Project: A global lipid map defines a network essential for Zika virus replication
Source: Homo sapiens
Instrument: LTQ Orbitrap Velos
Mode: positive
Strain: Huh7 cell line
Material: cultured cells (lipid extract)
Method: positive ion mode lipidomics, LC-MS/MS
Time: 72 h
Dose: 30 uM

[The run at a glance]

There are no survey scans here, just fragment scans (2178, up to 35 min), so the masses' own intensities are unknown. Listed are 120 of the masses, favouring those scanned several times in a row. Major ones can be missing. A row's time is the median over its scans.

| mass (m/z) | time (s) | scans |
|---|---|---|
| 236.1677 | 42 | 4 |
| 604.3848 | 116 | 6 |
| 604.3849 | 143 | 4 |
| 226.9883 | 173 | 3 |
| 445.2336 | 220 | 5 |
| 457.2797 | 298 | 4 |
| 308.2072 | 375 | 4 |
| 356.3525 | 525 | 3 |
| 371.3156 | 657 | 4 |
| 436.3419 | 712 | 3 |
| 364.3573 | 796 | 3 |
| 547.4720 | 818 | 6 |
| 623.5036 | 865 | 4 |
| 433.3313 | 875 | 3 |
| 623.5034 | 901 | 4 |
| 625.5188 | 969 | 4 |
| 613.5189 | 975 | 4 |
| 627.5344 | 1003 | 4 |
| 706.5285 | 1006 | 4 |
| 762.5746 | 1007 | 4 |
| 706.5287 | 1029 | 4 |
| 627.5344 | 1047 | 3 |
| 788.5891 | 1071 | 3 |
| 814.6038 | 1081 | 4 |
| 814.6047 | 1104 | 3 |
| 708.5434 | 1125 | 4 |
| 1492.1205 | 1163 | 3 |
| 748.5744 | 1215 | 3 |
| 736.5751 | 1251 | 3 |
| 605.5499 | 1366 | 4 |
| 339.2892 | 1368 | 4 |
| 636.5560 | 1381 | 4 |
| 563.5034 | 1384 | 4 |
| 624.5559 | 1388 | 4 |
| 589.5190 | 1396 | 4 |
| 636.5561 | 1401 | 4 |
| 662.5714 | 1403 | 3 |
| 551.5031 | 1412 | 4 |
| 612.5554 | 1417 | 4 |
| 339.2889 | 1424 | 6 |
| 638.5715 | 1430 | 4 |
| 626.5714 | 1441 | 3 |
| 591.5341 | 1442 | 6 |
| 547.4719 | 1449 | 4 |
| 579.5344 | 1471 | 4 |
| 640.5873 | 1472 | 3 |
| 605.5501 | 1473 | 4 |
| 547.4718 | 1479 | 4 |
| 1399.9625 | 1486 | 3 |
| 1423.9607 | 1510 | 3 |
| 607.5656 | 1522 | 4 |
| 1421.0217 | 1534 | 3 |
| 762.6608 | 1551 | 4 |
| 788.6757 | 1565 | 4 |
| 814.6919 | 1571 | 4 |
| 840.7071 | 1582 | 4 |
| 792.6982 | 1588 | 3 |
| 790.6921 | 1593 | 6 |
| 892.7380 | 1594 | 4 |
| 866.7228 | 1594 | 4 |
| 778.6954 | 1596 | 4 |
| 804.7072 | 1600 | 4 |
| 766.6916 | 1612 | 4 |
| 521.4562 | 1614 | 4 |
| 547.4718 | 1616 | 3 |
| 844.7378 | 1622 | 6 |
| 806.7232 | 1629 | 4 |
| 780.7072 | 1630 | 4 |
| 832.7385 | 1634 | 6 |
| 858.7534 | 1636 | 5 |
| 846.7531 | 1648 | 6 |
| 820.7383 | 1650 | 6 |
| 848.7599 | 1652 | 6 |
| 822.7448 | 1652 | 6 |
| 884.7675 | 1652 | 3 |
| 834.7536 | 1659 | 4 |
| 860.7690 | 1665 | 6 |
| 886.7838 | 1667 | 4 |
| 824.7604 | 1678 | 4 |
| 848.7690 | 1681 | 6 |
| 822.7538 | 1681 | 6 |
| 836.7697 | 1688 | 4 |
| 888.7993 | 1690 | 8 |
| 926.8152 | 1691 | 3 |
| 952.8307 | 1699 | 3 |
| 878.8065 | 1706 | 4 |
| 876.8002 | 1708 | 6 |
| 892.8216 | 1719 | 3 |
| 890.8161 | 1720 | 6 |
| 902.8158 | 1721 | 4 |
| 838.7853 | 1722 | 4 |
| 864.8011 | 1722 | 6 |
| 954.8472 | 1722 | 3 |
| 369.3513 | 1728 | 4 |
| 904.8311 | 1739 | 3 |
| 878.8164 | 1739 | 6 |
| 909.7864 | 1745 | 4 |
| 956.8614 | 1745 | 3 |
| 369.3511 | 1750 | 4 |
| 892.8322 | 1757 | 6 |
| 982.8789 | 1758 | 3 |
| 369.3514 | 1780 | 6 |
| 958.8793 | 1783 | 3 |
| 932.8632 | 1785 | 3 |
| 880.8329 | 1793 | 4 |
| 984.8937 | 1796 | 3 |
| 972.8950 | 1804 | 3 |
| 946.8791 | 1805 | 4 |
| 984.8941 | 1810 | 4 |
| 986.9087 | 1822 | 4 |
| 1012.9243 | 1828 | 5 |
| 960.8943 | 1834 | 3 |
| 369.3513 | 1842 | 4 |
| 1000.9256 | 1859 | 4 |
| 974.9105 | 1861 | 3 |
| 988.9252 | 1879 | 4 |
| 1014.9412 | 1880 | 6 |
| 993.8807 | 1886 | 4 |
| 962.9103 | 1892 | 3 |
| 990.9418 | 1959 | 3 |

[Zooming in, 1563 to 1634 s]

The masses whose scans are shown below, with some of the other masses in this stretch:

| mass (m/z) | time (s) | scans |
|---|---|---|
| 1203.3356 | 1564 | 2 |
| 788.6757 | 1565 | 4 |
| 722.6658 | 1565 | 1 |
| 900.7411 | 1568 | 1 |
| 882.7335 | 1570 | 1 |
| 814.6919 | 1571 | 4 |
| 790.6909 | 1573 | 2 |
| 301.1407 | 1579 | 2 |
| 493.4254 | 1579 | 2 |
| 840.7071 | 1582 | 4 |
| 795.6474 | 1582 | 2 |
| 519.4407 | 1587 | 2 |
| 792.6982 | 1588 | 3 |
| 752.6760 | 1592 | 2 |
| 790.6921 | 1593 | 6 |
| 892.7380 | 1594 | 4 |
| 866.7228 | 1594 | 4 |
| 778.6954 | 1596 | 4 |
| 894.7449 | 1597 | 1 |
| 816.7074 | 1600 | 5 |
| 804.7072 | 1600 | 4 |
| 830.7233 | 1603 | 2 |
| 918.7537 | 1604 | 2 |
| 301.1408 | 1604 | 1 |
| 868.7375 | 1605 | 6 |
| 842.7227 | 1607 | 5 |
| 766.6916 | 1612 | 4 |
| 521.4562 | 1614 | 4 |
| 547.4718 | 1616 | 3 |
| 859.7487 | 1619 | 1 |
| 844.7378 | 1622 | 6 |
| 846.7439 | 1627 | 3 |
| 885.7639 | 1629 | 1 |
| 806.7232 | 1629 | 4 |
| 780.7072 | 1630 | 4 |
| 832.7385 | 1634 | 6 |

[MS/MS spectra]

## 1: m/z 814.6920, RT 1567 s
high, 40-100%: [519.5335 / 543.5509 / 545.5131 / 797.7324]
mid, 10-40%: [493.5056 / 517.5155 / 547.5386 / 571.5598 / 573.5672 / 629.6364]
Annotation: Tentative composition C51H92NO6+.

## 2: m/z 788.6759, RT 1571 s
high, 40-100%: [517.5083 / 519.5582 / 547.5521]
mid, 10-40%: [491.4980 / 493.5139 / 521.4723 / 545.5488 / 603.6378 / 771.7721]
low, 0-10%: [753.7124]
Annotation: Tentative composition C49H90NO6+.

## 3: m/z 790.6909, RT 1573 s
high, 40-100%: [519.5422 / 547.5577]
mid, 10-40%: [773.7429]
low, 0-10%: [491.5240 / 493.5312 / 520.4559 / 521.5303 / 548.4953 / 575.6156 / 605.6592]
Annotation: Composition C49H92NO6+; not identified further. This scan alone may not settle the call.

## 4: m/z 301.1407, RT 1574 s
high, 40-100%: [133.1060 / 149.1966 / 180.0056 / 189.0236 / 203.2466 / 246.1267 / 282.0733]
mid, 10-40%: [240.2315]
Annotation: Tentative composition C16H22NaO4+. This scan alone may not settle the call. Much of the strong signal is not assigned to this ion.

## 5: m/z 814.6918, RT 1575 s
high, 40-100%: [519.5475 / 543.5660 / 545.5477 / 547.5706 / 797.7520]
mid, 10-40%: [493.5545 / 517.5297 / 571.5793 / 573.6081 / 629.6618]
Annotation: Tentative composition C51H92NO6+.

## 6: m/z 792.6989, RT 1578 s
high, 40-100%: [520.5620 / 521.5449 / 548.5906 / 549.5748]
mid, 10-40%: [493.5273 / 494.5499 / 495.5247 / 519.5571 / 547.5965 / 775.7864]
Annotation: Tentative composition C49H92NO6+. What was isolated is the M+2 isotope of that ion.

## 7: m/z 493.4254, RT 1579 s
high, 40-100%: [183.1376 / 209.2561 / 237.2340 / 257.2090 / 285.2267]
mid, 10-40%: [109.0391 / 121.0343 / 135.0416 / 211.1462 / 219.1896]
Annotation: Composition C31H57O4+; not identified further. This scan alone may not settle the call. Much of the strong signal is not assigned to this ion.

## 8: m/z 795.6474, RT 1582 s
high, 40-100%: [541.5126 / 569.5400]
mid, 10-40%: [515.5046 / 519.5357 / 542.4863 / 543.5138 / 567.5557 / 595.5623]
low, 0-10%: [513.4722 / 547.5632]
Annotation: Composition C49H88NaO6+; not identified further. This scan alone may not settle the call.

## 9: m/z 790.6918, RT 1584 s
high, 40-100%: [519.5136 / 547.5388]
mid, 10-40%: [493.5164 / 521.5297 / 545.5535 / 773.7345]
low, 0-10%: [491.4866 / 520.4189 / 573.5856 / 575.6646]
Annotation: C49H92NO6+; most likely C49H88O6 as [M+NH4]+. No structure assigned. Class: Glycerolipids. This scan alone may not settle the call.
Annotated peaks:
519.5136 = C35H67O2+
521.5297 = C35H69O2+

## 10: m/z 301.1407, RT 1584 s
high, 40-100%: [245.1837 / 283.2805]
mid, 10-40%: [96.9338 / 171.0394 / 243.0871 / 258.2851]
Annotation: Tentative composition C16H22NaO4+. This scan alone may not settle the call.

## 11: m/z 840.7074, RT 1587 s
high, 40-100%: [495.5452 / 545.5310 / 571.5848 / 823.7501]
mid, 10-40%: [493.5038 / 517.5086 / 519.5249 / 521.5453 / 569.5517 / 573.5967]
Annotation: Tentative composition C53H94NO6+.

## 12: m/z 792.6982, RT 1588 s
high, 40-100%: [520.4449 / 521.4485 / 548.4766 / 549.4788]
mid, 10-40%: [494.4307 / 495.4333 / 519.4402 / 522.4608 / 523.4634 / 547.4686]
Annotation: Tentative composition C49H92NO6+. What was isolated is the M+2 isotope of that ion.

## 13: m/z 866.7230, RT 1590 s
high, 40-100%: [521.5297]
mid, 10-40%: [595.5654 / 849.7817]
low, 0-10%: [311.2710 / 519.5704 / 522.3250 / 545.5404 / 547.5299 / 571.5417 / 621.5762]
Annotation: Tentative composition C55H96NO6+.
Annotated peaks:
521.5297 = C35H69O2+
595.5654 = C38H75O4+

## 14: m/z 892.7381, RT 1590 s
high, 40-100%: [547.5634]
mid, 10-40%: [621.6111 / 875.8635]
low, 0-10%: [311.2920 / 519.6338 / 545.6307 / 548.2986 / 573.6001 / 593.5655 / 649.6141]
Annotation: Tentative composition C57H98NO6+. This scan alone may not settle the call.

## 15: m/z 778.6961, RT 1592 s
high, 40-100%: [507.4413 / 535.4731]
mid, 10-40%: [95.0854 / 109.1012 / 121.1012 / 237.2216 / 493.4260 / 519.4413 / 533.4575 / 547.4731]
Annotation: Tentative composition C48H92NO6+.
Annotated peaks:
95.0854 = C7H11+
109.1012 = C8H13+
121.1012 = C9H13+
237.2216 = C16H29O+
493.4260 = C31H57O4+
507.4413 = C32H59O4+
519.4413 = C33H59O4+
533.4575 = C34H61O4+
535.4731 = C34H63O4+
547.4731 = C35H63O4+

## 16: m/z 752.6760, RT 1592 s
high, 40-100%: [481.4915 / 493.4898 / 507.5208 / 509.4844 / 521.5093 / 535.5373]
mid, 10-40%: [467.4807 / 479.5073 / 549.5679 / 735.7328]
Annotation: Composition C46H90NO6+; not identified further. This scan alone may not settle the call.

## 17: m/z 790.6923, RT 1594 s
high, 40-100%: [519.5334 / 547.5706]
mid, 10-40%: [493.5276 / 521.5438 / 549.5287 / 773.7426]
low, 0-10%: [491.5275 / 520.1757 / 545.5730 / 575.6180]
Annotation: Composition C49H92NO6+; not identified further. This scan alone may not settle the call.

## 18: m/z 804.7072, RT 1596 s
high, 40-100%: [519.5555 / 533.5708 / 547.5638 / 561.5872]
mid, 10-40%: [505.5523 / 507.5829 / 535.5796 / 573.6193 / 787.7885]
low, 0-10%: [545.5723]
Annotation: Tentative composition C50H94NO6+.

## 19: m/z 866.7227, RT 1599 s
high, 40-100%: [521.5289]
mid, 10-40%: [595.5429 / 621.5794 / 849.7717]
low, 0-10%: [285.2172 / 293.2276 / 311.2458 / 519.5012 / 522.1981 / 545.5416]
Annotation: Tentative composition C55H96NO6+.
Annotated peaks:
521.5289 = C35H69O2+
595.5429 = C41H71O2+
621.5794 = C40H77O4+

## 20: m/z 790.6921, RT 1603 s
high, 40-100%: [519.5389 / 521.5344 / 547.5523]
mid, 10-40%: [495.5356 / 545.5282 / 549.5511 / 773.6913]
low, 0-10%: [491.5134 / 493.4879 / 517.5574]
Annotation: Composition C49H92NO6+; not identified further. This scan alone may not settle the call.

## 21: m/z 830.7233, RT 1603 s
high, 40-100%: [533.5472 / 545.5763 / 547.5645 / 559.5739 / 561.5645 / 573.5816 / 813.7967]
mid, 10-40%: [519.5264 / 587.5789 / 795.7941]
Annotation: Tentative composition C52H96NO6+.

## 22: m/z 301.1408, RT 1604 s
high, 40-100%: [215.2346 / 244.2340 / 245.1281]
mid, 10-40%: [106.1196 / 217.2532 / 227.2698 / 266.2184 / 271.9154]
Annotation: Tentative composition C16H22NaO4+. This scan alone may not settle the call. Much of the strong signal is not assigned to this ion.

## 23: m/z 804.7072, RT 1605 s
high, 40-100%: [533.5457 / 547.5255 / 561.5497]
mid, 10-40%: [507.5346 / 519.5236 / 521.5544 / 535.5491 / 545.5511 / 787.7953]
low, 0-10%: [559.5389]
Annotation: Tentative composition C50H94NO6+.

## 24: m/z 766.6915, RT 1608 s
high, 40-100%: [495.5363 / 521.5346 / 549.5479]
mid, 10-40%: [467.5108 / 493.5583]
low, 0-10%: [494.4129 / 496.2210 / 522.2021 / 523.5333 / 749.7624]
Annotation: Composition C47H92NO6+; not identified further. Class: Glycerolipids. This scan alone may not settle the call.

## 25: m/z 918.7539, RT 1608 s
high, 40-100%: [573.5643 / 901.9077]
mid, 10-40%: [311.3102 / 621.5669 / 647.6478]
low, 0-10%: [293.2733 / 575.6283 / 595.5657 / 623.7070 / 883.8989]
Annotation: Tentative composition C59H100NO6+.

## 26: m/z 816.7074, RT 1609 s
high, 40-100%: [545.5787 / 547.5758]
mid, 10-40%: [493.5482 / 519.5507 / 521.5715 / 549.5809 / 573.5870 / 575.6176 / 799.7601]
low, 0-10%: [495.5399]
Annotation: Tentative composition C51H94NO6+.

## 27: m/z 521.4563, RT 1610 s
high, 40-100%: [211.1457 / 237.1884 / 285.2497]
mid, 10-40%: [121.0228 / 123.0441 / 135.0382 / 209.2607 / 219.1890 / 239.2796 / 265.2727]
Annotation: Composition C33H61O4+; not identified further. This scan alone may not settle the call. Much of the strong signal is not assigned to this ion.

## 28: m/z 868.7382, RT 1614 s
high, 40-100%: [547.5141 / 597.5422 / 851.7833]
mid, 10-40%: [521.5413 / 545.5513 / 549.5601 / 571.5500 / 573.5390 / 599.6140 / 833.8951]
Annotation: Tentative composition C55H98NO6+.

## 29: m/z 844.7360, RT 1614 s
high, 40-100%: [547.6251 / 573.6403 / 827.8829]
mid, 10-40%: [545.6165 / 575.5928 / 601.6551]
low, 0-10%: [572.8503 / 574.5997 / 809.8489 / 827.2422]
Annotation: Composition C53H98NO6+; not identified further. This scan alone may not settle the call.

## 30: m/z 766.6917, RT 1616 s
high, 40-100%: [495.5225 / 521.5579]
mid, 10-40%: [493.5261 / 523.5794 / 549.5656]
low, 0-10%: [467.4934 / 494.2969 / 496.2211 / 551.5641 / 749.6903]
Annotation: Tentative composition C47H92NO6+. This scan alone may not settle the call.

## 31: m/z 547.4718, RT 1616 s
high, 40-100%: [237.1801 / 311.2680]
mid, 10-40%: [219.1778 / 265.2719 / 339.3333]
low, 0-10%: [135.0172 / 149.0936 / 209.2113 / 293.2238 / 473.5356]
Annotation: Composition C35H63O4+; not identified further. This scan alone may not settle the call. Much of the strong signal is not assigned to this ion.

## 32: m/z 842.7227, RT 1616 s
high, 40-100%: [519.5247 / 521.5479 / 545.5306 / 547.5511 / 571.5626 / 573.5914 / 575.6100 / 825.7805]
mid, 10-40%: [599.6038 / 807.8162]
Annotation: Tentative composition C53H96NO6+.

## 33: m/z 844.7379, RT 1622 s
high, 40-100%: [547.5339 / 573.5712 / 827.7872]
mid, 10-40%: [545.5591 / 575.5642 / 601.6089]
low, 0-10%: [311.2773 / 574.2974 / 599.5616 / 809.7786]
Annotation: Tentative composition C53H98NO6+. This scan alone may not settle the call.

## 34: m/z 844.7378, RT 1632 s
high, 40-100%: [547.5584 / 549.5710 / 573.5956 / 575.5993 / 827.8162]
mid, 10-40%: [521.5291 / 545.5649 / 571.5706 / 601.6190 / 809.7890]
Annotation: Tentative composition C53H98NO6+. Class: Glycerolipids.
Annotated peaks:
521.5291 = C35H69O2+
545.5649 = C38H73O+
571.5706 = C39H73NO+•
573.5956 = C40H77O+

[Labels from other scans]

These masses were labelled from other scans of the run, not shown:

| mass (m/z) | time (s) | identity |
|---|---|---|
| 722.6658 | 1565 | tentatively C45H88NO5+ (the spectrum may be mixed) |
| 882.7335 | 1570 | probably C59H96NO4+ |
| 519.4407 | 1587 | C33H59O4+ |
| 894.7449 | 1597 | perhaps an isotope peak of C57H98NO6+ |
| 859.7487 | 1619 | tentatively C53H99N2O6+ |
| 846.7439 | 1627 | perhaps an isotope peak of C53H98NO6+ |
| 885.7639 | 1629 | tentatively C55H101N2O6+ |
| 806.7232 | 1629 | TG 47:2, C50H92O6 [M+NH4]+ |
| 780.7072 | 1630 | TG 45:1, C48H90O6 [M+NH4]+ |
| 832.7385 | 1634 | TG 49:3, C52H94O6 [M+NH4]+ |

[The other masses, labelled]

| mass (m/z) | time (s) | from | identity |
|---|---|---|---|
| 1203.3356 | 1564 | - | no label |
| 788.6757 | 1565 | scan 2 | tentatively C49H90NO6+ |
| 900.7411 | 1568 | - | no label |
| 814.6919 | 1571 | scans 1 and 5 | tentatively C51H92NO6+ |
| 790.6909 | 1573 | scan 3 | probably C49H92NO6+ |
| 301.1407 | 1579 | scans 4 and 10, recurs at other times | tentatively C16H22NaO4+ (the spectrum may be mixed) (perhaps background, or a peak's tail) |
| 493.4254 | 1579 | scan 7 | probably C31H57O4+ (the spectrum may be mixed) |
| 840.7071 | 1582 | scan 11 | tentatively C53H94NO6+ |
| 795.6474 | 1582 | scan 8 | probably C49H88NaO6+ |
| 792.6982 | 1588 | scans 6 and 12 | perhaps an isotope peak of C49H92NO6+ |
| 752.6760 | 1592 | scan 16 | probably C46H90NO6+ |
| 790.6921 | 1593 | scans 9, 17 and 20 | probably C49H88O6 [M+NH4]+ |
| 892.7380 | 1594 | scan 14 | tentatively C57H98NO6+ |
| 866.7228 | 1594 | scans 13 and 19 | tentatively C55H96NO6+ |
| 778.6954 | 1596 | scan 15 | tentatively C48H92NO6+ |
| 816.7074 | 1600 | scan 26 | tentatively C51H94NO6+ |
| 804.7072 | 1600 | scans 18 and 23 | tentatively C50H94NO6+ |
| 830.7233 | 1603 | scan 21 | tentatively C52H96NO6+ |
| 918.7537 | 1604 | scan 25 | tentatively C59H100NO6+ |
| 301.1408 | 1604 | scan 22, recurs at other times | tentatively C16H22NaO4+ (the spectrum may be mixed) (perhaps background, or a peak's tail) |
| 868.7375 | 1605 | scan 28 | tentatively C55H98NO6+ |
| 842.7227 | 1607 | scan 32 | tentatively C53H96NO6+ |
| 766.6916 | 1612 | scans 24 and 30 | probably C47H92NO6+ |
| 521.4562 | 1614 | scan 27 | probably C33H61O4+ (the spectrum may be mixed) |
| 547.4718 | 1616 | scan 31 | probably C35H63O4+ (the spectrum may be mixed) |
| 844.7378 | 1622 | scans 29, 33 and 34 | probably C53H98NO6+ |